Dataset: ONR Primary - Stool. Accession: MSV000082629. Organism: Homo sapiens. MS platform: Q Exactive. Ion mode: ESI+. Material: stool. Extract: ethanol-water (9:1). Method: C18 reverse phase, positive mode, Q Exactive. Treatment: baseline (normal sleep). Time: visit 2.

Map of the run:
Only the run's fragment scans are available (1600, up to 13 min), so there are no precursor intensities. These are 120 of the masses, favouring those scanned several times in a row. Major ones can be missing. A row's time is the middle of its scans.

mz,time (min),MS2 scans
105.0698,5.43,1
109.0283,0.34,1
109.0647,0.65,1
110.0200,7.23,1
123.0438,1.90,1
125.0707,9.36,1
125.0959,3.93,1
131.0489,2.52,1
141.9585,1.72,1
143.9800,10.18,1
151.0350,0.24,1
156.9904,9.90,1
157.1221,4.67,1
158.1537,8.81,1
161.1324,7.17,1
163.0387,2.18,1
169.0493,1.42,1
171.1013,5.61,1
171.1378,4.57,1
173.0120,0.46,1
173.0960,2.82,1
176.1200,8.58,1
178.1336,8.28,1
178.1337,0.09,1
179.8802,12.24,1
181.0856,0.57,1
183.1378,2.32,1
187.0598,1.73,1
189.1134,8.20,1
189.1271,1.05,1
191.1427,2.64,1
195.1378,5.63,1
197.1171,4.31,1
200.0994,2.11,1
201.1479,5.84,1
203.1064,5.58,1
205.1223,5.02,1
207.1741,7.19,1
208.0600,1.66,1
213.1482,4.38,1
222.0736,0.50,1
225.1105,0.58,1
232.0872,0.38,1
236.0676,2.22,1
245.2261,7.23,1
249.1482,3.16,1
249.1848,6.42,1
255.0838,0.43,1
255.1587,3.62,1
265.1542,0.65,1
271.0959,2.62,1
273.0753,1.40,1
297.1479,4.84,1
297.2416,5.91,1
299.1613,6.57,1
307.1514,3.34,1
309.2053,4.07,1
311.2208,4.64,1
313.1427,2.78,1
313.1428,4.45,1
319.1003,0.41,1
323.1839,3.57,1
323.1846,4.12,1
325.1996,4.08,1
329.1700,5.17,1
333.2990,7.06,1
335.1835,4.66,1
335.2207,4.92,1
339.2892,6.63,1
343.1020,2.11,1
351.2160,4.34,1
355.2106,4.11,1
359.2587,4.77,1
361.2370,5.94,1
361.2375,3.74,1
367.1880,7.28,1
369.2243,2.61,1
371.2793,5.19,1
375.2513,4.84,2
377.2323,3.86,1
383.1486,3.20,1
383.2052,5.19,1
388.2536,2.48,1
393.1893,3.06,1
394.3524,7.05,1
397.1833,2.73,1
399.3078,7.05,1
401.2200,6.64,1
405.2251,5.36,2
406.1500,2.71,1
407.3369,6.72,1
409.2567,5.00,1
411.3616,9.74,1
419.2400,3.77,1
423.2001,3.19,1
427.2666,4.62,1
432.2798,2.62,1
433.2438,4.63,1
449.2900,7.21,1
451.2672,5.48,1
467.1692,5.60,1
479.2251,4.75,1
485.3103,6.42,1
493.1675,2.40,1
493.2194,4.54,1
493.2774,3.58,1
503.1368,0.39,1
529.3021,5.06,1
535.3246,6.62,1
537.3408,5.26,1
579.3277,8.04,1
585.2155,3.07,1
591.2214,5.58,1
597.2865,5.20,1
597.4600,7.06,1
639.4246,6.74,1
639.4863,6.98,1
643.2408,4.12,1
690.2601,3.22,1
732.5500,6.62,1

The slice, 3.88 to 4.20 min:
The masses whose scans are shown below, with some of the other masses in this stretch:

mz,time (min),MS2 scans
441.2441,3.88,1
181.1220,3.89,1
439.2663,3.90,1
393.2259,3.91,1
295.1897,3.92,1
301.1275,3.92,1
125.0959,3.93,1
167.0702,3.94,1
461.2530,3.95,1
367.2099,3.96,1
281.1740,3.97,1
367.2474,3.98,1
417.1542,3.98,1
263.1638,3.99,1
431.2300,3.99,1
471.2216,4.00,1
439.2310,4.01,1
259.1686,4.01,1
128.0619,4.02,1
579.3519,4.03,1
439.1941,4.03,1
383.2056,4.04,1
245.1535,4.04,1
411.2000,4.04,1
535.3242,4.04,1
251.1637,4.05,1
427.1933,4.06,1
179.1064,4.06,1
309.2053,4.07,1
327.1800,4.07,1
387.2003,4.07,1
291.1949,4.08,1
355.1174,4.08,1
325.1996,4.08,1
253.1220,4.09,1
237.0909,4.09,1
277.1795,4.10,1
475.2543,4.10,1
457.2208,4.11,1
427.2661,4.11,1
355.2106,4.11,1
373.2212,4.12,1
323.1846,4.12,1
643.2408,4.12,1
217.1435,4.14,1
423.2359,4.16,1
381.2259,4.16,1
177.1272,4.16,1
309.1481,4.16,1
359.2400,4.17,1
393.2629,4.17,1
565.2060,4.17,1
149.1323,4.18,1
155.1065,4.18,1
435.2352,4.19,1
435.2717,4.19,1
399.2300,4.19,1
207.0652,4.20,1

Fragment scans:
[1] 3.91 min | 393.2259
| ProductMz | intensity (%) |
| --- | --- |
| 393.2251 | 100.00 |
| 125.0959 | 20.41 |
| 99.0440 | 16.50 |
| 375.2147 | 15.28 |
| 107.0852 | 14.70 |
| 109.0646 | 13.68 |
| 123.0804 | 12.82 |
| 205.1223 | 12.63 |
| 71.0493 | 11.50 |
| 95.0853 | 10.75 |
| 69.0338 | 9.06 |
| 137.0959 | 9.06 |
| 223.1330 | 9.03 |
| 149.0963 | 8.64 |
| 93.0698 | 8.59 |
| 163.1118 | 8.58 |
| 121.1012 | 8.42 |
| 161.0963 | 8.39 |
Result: Likely formula C20H34O6 ([M+Na]+, ion C20H34NaO6+).
Peak assignments: 69.0338 C4H5O+; 71.0493 C4H7O+; 93.0698 C7H9+; 95.0853 C7H11+; 99.0440 C5H7O2+; 107.0852 C8H11+; 109.0646 C7H9O+; 121.1012 C9H13+; 123.0804 C8H11O+; 125.0959 C8H13O+; 137.0959 C9H13O+; 149.0963 C10H13O+; 161.0963 C11H13O+; 163.1118 C11H15O+; 205.1223 C13H17O2+; 223.1330 C13H19O3+; 375.2147 C20H32NaO5+ (loss of H2O); 393.2251 C20H34NaO6+ precursor

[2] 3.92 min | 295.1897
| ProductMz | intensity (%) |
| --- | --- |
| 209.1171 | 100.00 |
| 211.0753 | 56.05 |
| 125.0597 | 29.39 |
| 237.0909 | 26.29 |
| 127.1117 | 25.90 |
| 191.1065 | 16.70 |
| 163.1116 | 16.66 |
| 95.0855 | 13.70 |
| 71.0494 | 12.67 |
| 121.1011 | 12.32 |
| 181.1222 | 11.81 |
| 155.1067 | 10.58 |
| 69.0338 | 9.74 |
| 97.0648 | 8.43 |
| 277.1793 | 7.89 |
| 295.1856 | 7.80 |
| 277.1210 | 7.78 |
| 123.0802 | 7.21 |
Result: Likely formula C17H26O4 ([M+H]+, ion C17H27O4+).
Peak assignments: 69.0338 C4H5O+; 71.0494 C4H7O+; 95.0855 C7H11+; 97.0648 C6H9O+; 121.1011 C9H13+; 123.0802 C8H11O+; 125.0597 C7H9O2+; 127.1117 C8H15O+; 155.1067 C9H15O2+; 163.1116 C11H15O+; 181.1222 C11H17O2+; 191.1065 C12H15O2+; 209.1171 C12H17O3+ (loss of C5H10O); 277.1793 C17H25O3+ (loss of H2O)

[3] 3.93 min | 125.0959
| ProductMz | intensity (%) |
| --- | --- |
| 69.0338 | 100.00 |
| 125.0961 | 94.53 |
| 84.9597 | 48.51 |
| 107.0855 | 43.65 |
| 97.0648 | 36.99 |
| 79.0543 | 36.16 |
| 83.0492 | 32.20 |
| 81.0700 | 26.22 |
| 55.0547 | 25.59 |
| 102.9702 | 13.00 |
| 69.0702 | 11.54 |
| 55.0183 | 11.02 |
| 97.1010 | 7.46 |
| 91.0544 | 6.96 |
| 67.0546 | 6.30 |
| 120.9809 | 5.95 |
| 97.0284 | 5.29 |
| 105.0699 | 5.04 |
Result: Likely formula C8H12O ([M+H]+, ion C8H13O+).
Possible structures for C8H12O [M+H]+ (probability): 3,6-dimethylcyclohex-3-en-1-one, CC1=CCC(C)C(=O)C1, p=0.04; 4,5-dimethylcyclohex-3-en-1-one, CC1=CCC(=O)CC1C, p=0.04; 3,5-Dimethyl-2-cyclohexen-1-one, CC1=CC(=O)CC(C)C1, p=0.03; other, p=0.89
Peak assignments: 55.0183 C3H3O+ (loss of C5H10); 55.0547 C4H7+ (loss of C4H6O); 67.0546 C5H7+ (loss of C3H6O); 69.0338 C4H5O+ (loss of C4H8); 69.0702 C5H9+ (loss of C3H4O); 79.0543 C6H7+ (loss of C2H6O); 81.0700 C6H9+ (loss of C2H4O); 83.0492 C5H7O+ (loss of C3H6); 91.0544 C7H7+; 97.0648 C6H9O+ (loss of C2H4); 97.1010 C7H13+ (loss of CO); 107.0855 C8H11+ (loss of H2O); 125.0961 C8H13O+ precursor

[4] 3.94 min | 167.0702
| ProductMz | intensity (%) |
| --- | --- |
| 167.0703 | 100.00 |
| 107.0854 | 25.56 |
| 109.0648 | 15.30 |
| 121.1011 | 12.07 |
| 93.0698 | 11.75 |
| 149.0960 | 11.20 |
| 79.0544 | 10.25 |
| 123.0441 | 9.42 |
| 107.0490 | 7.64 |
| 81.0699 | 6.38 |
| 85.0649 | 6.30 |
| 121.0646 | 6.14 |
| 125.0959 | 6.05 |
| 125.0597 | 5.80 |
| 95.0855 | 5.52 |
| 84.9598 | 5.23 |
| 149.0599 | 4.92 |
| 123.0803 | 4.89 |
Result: Likely formula C9H10O3 ([M+H]+, ion C9H11O3+).
Peak assignments: 79.0544 C6H7+ (loss of C3H4O3); 81.0699 C6H9+ (loss of C3H2O3); 85.0649 C5H9O+ (loss of C4H2O2); 93.0698 C7H9+ (loss of C2H2O3); 95.0855 C7H11+ (loss of C2O3); 107.0490 C7H7O+ (loss of C2H4O2); 109.0648 C7H9O+ (loss of C2H2O2); 121.0646 C8H9O+ (loss of CH2O2); 123.0441 C7H7O2+ (loss of C2H4O); 123.0803 C8H11O+ (loss of CO2); 125.0597 C7H9O2+ (loss of C2H2O); 149.0599 C9H9O2+ (loss of H2O); 167.0703 C9H11O3+ precursor

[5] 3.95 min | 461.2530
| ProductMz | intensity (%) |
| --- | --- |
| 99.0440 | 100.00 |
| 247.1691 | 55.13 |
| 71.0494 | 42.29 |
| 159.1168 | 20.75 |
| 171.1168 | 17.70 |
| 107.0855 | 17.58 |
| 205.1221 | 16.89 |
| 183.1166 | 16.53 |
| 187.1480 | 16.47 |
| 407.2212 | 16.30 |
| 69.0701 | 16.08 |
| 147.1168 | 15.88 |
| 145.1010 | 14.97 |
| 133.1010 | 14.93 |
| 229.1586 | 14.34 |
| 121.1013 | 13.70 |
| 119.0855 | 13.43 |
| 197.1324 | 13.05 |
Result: Likely formula C26H36O7 ([M+H]+, ion C26H37O7+).
Peak assignments: 69.0701 C5H9+; 71.0494 C4H7O+; 99.0440 C5H7O2+; 107.0855 C8H11+; 119.0855 C9H11+; 121.1013 C9H13+; 133.1010 C10H13+; 145.1010 C11H13+; 147.1168 C11H15+; 159.1168 C12H15+; 171.1168 C13H15+; 183.1166 C14H15+; 187.1480 C14H19+; 197.1324 C15H17+; 205.1221 C13H17O2+; 229.1586 C16H21O+; 247.1691 C16H23O2+; 407.2212 C26H31O4+ (loss of 3 H2O)

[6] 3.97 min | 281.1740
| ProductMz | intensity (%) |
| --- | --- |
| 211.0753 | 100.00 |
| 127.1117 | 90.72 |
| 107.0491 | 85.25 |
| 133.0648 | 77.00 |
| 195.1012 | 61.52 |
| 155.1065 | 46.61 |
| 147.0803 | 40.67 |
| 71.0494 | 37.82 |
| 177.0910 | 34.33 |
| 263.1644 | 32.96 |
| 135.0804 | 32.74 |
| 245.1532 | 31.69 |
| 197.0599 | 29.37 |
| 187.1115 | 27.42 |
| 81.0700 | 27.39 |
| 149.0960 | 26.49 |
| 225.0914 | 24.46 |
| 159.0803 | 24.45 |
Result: Likely formula C16H24O4 ([M+H]+, ion C16H25O4+).
Peak assignments: 71.0494 C4H7O+; 81.0700 C6H9+; 107.0491 C7H7O+; 127.1117 C8H15O+; 133.0648 C9H9O+; 135.0804 C9H11O+; 147.0803 C10H11O+; 149.0960 C10H13O+; 155.1065 C9H15O2+; 177.0910 C11H13O2+; 187.1115 C13H15O+; 195.1012 C11H15O3+ (loss of C5H10O); 245.1532 C16H21O2+ (loss of 2 H2O); 263.1644 C16H23O3+ (loss of H2O)

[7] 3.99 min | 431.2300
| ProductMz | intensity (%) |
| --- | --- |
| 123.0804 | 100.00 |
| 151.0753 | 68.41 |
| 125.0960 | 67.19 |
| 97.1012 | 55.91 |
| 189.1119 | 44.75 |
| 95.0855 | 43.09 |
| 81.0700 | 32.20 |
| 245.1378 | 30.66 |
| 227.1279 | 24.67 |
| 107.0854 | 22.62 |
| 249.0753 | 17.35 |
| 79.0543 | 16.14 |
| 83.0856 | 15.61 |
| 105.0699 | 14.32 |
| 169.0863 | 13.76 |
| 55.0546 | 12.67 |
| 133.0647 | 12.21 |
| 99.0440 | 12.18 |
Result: Low-mass fragments fit 169.0863 C9H13O3+, 151.0753 C9H11O2+, 125.0960 C8H13O+, 123.0804 C8H11O+, 107.0854 C8H11+, 105.0699 C8H9+, 99.0440 C5H7O2+, 97.1012 C7H13+, 95.0855 C7H11+, 83.0856 C6H11+, 81.0700 C6H9+, 79.0543 C6H7+, 55.0546 C4H7+. Tentative formulas, best first: C20H36N2O6P+ 0.09.

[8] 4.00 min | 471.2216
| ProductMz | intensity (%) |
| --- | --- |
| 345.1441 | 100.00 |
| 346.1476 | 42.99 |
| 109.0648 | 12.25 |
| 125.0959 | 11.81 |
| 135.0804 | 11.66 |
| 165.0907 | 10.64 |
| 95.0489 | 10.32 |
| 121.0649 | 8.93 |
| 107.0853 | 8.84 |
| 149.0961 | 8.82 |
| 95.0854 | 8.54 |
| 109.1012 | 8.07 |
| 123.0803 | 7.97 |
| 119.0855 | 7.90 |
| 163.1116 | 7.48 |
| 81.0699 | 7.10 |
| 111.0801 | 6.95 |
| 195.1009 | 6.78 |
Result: Low-mass fragments fit 163.1116 C11H15O+, 149.0961 C10H13O+, 135.0804 C9H11O+, 125.0959 C8H13O+, 123.0803 C8H11O+, 121.0649 C8H9O+, 119.0855 C9H11+, 111.0801 C7H11O+, 109.1012 C8H13+, 109.0648 C7H9O+, 107.0853 C8H11+, 95.0854 C7H11+, 95.0489 C6H7O+, 81.0699 C6H9+.

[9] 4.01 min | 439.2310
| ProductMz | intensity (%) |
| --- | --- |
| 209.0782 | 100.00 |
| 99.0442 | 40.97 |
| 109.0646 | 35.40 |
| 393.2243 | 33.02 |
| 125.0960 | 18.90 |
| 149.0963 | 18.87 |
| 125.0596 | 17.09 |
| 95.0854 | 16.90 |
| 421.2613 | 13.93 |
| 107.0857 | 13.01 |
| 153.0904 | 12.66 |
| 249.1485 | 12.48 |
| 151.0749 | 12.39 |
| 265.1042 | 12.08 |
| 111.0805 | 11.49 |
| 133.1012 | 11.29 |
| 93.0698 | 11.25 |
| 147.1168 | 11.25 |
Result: Low-mass fragments fit 149.0963 C10H13O+, 147.1168 C11H15+, 133.1012 C10H13+, 125.0960 C8H13O+, 125.0596 C7H9O2+, 111.0805 C7H11O+, 109.0646 C7H9O+, 107.0857 C8H11+, 99.0442 C5H7O2+, 95.0854 C7H11+, 93.0698 C7H9+.

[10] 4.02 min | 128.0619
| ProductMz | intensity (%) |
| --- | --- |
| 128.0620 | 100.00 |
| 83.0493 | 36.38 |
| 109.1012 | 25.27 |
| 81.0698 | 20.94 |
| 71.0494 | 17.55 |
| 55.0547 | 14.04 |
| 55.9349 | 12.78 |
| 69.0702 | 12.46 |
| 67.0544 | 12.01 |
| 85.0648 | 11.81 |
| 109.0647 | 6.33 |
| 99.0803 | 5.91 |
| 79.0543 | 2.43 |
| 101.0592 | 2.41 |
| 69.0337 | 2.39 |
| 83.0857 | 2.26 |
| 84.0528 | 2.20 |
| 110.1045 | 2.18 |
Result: Unknown.

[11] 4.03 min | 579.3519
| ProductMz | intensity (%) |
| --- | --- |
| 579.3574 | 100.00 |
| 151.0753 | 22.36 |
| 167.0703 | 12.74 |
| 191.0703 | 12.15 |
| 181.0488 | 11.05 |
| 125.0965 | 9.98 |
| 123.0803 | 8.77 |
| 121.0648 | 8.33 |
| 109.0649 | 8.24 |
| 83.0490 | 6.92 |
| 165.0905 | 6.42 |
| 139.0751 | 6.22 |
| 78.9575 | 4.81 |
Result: Tentative formulas, best first: C32H51O9+ 0.90. The first would be C32H50O9 as [M+H]+. If C32H51O9+: fragments: 191.0703 C11H11O3+, 181.0488 C9H9O4+, 167.0703 C9H11O3+, 165.0905 C10H13O2+, 151.0753 C9H11O2+, 139.0751 C8H11O2+, 125.0965 C8H13O+, 123.0803 C8H11O+, 121.0648 C8H9O+, 109.0649 C7H9O+, 83.0490 C5H7O+.

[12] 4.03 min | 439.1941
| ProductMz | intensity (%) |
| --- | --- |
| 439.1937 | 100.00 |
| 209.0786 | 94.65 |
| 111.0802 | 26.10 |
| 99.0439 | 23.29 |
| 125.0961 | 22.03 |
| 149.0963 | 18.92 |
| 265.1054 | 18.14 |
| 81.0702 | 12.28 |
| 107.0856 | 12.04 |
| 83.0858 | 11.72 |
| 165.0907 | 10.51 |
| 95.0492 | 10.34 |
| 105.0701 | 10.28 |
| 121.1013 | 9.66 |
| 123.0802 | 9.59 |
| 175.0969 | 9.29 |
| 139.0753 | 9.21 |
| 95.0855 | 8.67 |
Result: Likely formula C20H32O9 ([M+Na]+, ion C20H32NaO9+). A better scan would help confirm this.
Peak assignments: 81.0702 C6H9+; 83.0858 C6H11+; 95.0492 C6H7O+; 95.0855 C7H11+; 99.0439 C5H7O2+; 105.0701 C8H9+; 107.0856 C8H11+; 111.0802 C7H11O+; 121.1013 C9H13+; 123.0802 C8H11O+; 125.0961 C8H13O+; 139.0753 C8H11O2+; 149.0963 C10H13O+; 165.0907 C10H13O2+; 175.0969 C8H15O4+; 209.0786 C9H14NaO4+; 265.1054 C12H18NaO5+; 439.1937 C20H32NaO9+ precursor

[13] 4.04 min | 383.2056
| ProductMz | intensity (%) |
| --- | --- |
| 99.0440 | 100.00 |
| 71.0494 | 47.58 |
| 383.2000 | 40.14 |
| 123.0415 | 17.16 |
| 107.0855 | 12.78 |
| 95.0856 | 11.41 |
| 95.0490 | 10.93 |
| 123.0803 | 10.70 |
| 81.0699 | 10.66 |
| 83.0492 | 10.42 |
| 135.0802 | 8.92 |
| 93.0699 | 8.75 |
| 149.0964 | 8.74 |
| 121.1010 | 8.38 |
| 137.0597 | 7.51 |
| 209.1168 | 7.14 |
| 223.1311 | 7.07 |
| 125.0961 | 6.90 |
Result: Best ion formula, uncertain: C20H31O7+. This ion alone may not settle the call.
Peak assignments: 71.0494 C4H7O+; 81.0699 C6H9+; 83.0492 C5H7O+; 93.0699 C7H9+; 95.0490 C6H7O+; 95.0856 C7H11+; 99.0440 C5H7O2+; 107.0855 C8H11+; 121.1010 C9H13+; 123.0803 C8H11O+; 125.0961 C8H13O+; 135.0802 C9H11O+; 137.0597 C8H9O2+; 149.0964 C10H13O+; 209.1168 C12H17O3+

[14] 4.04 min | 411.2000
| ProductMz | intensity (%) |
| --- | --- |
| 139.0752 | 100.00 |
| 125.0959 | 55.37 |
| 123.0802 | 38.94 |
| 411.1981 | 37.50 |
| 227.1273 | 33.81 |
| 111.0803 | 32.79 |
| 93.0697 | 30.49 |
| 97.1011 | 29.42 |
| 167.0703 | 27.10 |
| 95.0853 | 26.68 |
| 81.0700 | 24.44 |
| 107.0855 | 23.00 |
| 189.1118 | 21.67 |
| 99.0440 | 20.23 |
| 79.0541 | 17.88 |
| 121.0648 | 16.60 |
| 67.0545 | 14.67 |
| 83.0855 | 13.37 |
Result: Best ion formula, uncertain: C21H31O8+.
Peak assignments: 67.0545 C5H7+; 79.0541 C6H7+; 81.0700 C6H9+; 83.0855 C6H11+; 93.0697 C7H9+; 95.0853 C7H11+; 97.1011 C7H13+; 99.0440 C5H7O2+; 107.0855 C8H11+; 111.0803 C7H11O+; 121.0648 C8H9O+; 123.0802 C8H11O+; 125.0959 C8H13O+; 139.0752 C8H11O2+; 167.0703 C9H11O3+; 189.1118 C9H17O4+; 227.1273 C12H19O4+; 411.1981 C21H31O8+ precursor

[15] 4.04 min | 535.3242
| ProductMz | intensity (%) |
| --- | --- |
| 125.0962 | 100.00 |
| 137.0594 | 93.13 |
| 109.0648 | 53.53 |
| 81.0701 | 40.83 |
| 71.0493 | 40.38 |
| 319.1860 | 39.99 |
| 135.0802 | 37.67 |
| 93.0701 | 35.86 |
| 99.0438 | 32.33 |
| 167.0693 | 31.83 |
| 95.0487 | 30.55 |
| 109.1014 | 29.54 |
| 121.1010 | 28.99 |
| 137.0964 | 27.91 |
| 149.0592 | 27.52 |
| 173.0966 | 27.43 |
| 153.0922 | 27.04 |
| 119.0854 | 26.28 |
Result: Low-mass fragments fit 137.0964 C9H13O+, 135.0802 C9H11O+, 125.0962 C8H13O+, 121.1010 C9H13+, 119.0854 C9H11+, 109.1014 C8H13+, 109.0648 C7H9O+, 99.0438 C5H7O2+, 95.0487 C6H7O+, 93.0701 C7H9+, 81.0701 C6H9+, 71.0493 C4H7O+.

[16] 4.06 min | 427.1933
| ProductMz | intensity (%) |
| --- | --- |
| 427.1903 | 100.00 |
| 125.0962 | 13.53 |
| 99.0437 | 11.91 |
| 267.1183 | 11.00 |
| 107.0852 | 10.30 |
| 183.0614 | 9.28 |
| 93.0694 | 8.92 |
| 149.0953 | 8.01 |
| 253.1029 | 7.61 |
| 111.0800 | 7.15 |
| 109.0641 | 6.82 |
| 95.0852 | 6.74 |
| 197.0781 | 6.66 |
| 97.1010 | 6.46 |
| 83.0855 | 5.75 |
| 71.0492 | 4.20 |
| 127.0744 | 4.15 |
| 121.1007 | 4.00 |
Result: Low-mass fragments fit 125.0962 C8H13O+, 121.1007 C9H13+, 111.0800 C7H11O+, 107.0852 C8H11+, 99.0437 C5H7O2+, 97.1010 C7H13+, 95.0852 C7H11+, 93.0694 C7H9+, 83.0855 C6H11+, 71.0492 C4H7O+.

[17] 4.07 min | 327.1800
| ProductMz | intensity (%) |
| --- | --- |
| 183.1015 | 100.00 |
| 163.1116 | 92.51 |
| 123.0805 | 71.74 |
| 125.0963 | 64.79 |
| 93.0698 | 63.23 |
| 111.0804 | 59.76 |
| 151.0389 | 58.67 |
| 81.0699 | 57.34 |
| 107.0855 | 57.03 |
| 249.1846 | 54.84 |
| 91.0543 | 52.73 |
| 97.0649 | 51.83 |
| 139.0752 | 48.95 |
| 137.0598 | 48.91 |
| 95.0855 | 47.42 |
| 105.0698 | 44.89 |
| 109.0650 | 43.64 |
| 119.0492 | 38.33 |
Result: Best ion formula, uncertain: C17H27O6+.
Peak assignments: 81.0699 C6H9+; 91.0543 C7H7+; 93.0698 C7H9+; 95.0855 C7H11+; 97.0649 C6H9O+; 105.0698 C8H9+; 107.0855 C8H11+; 109.0650 C7H9O+; 111.0804 C7H11O+; 119.0492 C8H7O+; 123.0805 C8H11O+; 125.0963 C8H13O+; 137.0598 C8H9O2+; 139.0752 C8H11O2+; 151.0389 C8H7O3+; 163.1116 C11H15O+; 183.1015 C10H15O3+; 249.1846 C16H25O2+ (loss of CH2O4)

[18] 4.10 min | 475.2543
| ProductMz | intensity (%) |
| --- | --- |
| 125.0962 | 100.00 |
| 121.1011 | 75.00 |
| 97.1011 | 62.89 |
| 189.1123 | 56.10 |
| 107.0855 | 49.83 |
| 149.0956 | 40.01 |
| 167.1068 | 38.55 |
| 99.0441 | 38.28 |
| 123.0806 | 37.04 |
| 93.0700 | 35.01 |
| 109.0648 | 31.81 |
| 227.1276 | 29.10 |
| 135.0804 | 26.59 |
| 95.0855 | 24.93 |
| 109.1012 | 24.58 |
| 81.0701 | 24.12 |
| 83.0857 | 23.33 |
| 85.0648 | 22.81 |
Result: Low-mass fragments fit 167.1068 C10H15O2+, 149.0956 C10H13O+, 135.0804 C9H11O+, 125.0962 C8H13O+, 123.0806 C8H11O+, 121.1011 C9H13+, 109.1012 C8H13+, 109.0648 C7H9O+, 107.0855 C8H11+, 99.0441 C5H7O2+, 97.1011 C7H13+, 95.0855 C7H11+, 93.0700 C7H9+, 85.0648 C5H9O+, 83.0857 C6H11+, 81.0701 C6H9+. Tentative formulas, best first: C24H35N4O6+ 0.35; C23H39O10+ 0.26.

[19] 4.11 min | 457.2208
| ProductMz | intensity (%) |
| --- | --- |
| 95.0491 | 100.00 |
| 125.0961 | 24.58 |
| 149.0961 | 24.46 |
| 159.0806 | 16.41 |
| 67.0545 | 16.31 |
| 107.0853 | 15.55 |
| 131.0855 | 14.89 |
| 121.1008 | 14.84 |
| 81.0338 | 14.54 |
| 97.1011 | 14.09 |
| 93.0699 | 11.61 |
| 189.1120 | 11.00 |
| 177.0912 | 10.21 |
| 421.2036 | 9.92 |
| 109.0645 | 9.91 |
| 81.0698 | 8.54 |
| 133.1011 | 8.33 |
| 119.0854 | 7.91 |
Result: Best ion formula, uncertain: C26H33O7+. A better scan would help confirm this.
Peak assignments: 67.0545 C5H7+; 81.0338 C5H5O+; 81.0698 C6H9+; 93.0699 C7H9+; 95.0491 C6H7O+; 97.1011 C7H13+; 107.0853 C8H11+; 109.0645 C7H9O+; 119.0854 C9H11+; 121.1008 C9H13+; 125.0961 C8H13O+; 131.0855 C10H11+; 133.1011 C10H13+; 149.0961 C10H13O+; 159.0806 C11H11O+; 177.0912 C11H13O2+; 189.1120 C9H17O4+

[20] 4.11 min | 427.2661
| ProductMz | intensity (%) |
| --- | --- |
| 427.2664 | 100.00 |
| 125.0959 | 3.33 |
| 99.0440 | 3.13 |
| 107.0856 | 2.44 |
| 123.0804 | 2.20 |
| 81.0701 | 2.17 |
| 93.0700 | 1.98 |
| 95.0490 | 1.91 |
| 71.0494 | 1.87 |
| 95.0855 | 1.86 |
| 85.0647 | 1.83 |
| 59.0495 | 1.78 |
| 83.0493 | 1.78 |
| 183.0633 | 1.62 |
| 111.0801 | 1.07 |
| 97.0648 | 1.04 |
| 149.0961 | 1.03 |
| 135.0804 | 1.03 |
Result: Low-mass fragments fit 149.0961 C10H13O+, 135.0804 C9H11O+, 125.0959 C8H13O+, 123.0804 C8H11O+, 111.0801 C7H11O+, 107.0856 C8H11+, 99.0440 C5H7O2+, 97.0648 C6H9O+, 95.0855 C7H11+, 95.0490 C6H7O+, 93.0700 C7H9+, 85.0647 C5H9O+, 83.0493 C5H7O+, 81.0701 C6H9+, 71.0494 C4H7O+, 59.0495 C3H7O+. Tentative formulas, best first: C21H40NaO7+ 0.14; C27H39O2S+ 0.10.

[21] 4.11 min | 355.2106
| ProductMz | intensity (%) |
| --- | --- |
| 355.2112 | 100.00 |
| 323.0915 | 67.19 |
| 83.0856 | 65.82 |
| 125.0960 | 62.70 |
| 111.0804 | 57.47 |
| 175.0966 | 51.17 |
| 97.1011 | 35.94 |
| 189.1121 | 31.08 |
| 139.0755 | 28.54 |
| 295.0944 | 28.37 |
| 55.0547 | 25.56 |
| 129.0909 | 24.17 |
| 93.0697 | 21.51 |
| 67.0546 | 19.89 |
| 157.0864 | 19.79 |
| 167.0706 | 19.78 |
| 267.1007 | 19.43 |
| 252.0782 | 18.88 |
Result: Best ion formula, uncertain: C19H31O6+.
Peak assignments: 55.0547 C4H7+; 67.0546 C5H7+; 83.0856 C6H11+; 93.0697 C7H9+; 97.1011 C7H13+; 111.0804 C7H11O+; 125.0960 C8H13O+; 129.0909 C7H13O2+; 139.0755 C8H11O2+; 157.0864 C8H13O3+; 167.0706 C9H11O3+; 175.0966 C8H15O4+; 189.1121 C9H17O4+; 355.2112 C19H31O6+ precursor

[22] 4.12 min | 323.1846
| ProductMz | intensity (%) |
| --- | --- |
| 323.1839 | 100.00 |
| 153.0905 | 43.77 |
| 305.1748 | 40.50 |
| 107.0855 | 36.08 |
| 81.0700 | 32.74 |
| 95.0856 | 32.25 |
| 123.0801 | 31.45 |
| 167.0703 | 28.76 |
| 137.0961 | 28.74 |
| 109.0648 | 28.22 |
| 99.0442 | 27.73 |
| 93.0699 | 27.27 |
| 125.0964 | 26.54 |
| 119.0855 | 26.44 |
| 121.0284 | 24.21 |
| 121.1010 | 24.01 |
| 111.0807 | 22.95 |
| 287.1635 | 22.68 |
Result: The ion is C18H27O5+. A better scan would help confirm this.
Peak assignments: 81.0700 C6H9+; 93.0699 C7H9+; 95.0856 C7H11+; 99.0442 C5H7O2+; 107.0855 C8H11+; 109.0648 C7H9O+; 111.0807 C7H11O+; 119.0855 C9H11+; 121.0284 C7H5O2+; 121.1010 C9H13+; 123.0801 C8H11O+; 125.0964 C8H13O+; 137.0961 C9H13O+; 153.0905 C9H13O2+; 167.0703 C9H11O3+; 287.1635 C18H23O3+ (loss of 2 H2O); 305.1748 C18H25O4+ (loss of H2O); 323.1839 C18H27O5+ precursor

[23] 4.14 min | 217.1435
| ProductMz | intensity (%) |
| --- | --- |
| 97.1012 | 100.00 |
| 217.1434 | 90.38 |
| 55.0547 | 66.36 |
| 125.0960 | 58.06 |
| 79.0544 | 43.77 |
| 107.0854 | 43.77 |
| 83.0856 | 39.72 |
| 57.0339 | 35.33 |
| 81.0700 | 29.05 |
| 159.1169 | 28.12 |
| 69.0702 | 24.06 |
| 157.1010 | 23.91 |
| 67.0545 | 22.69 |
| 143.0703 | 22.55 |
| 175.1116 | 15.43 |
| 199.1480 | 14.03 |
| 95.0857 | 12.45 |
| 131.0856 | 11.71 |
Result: Tentatively the lipid MG 8:0;O (C11H22O5, [M+H-H2O]+).
Peak assignments: 55.0547 C4H7+; 57.0339 C3H5O+; 67.0545 C5H7+; 69.0702 C5H9+; 79.0544 C6H7+; 81.0700 C6H9+; 83.0856 C6H11+; 95.0857 C7H11+; 97.1012 C7H13+; 107.0854 C8H11+; 125.0960 C8H13O+ (loss of C3H8O3); 131.0856 C10H11+; 143.0703 C7H11O3+ (loss of C4H10O); 217.1434 C11H21O4+ precursor

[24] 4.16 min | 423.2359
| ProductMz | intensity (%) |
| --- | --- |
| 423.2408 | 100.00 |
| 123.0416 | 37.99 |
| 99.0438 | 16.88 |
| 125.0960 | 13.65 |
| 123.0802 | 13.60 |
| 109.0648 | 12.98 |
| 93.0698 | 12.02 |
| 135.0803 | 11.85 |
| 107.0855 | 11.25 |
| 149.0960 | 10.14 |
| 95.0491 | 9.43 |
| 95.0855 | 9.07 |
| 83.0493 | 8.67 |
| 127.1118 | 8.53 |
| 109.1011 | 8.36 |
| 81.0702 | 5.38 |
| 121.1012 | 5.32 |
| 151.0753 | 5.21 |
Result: Low-mass fragments fit 151.0753 C9H11O2+, 149.0960 C10H13O+, 135.0803 C9H11O+, 127.1118 C8H15O+, 125.0960 C8H13O+, 123.0802 C8H11O+, 121.1012 C9H13+, 109.1011 C8H13+, 109.0648 C7H9O+, 107.0855 C8H11+, 99.0438 C5H7O2+, 95.0855 C7H11+, 95.0491 C6H7O+, 93.0698 C7H9+, 83.0493 C5H7O+, 81.0702 C6H9+. Tentative formulas, best first: C21H36NaO7+ 0.08.

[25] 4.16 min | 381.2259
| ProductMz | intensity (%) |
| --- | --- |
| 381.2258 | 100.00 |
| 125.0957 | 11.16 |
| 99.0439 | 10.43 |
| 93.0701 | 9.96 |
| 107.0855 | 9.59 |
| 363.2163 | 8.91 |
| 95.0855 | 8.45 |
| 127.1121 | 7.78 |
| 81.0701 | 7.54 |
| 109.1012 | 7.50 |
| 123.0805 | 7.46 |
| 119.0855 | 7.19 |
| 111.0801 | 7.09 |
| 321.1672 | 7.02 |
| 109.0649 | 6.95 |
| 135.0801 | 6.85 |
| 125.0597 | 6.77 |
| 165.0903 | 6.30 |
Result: Best ion formula, uncertain: C21H33O6+.
Peak assignments: 81.0701 C6H9+; 93.0701 C7H9+; 95.0855 C7H11+; 99.0439 C5H7O2+; 107.0855 C8H11+; 109.0649 C7H9O+; 109.1012 C8H13+; 111.0801 C7H11O+; 119.0855 C9H11+; 123.0805 C8H11O+; 125.0597 C7H9O2+; 125.0957 C8H13O+; 127.1121 C8H15O+; 135.0801 C9H11O+; 165.0903 C10H13O2+; 363.2163 C21H31O5+ (loss of H2O); 381.2258 C21H33O6+ precursor

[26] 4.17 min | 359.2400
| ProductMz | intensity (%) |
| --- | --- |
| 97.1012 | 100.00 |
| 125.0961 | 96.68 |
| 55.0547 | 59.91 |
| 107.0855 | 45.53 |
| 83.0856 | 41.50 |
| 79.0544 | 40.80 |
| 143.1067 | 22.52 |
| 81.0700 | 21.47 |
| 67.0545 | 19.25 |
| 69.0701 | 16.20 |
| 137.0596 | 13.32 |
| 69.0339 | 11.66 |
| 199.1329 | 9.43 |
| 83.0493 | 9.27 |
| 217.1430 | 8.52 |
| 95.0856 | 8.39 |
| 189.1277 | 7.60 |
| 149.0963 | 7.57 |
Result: Low-mass fragments fit 149.0963 C10H13O+, 143.1067 C8H15O2+, 137.0596 C8H9O2+, 125.0961 C8H13O+, 107.0855 C8H11+, 97.1012 C7H13+, 95.0856 C7H11+, 83.0856 C6H11+, 83.0493 C5H7O+, 81.0700 C6H9+, 79.0544 C6H7+, 69.0701 C5H9+, 69.0339 C4H5O+, 67.0545 C5H7+, 55.0547 C4H7+. Tentative formulas, best first: C17H36NaO6+ 0.15; C23H35OS+ 0.09.

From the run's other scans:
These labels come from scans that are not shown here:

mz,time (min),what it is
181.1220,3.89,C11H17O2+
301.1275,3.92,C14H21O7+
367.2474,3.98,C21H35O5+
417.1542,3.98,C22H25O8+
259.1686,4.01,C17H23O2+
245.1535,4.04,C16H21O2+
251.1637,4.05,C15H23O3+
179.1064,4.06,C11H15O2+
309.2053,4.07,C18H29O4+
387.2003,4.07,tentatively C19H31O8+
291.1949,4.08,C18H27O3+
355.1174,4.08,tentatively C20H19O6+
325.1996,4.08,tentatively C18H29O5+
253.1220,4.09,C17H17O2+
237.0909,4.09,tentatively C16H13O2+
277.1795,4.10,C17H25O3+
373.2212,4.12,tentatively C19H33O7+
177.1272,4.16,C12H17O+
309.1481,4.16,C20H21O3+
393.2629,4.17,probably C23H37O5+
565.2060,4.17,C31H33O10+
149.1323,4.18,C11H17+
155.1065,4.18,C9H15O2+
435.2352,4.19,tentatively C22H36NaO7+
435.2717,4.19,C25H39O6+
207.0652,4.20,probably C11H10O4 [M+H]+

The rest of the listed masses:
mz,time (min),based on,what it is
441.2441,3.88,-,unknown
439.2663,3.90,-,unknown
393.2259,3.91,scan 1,probably C20H34O6 [M+Na]+
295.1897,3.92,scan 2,probably C17H26O4 [M+H]+
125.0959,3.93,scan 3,probably C8H12O [M+H]+
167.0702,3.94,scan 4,probably C9H10O3 [M+H]+
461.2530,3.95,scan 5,probably C26H36O7 [M+H]+
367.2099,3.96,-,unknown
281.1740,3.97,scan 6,probably C16H24O4 [M+H]+
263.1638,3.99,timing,probably [M+H-H2O]+ of the molecule that gives 281.1740 (C16H24O4)
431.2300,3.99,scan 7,unknown
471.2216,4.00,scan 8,unknown
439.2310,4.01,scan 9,unknown
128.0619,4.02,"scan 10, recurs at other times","unknown (perhaps background, or a peak's tail)"
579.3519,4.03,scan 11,unknown
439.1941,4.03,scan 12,probably C20H32O9 [M+Na]+
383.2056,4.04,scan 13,tentatively C20H31O7+
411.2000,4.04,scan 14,tentatively C21H31O8+
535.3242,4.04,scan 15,unknown
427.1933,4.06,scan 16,unknown
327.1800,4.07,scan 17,tentatively C17H27O6+
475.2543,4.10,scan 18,unknown
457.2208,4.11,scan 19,tentatively C26H33O7+
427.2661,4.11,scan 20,unknown
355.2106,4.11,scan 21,tentatively C19H31O6+
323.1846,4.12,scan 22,probably C18H27O5+
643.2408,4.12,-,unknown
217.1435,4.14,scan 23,"tentatively MG 8:0;O, C11H22O5 [M+H-H2O]+"
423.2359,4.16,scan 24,unknown
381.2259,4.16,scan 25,tentatively C21H33O6+
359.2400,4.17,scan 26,unknown
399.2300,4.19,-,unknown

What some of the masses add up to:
- At 3.97 min, 2 masses probably come from one molecule, C16H24O4: 281.1740 [M+H]+ and 263.1638 [M+H-H2O]+.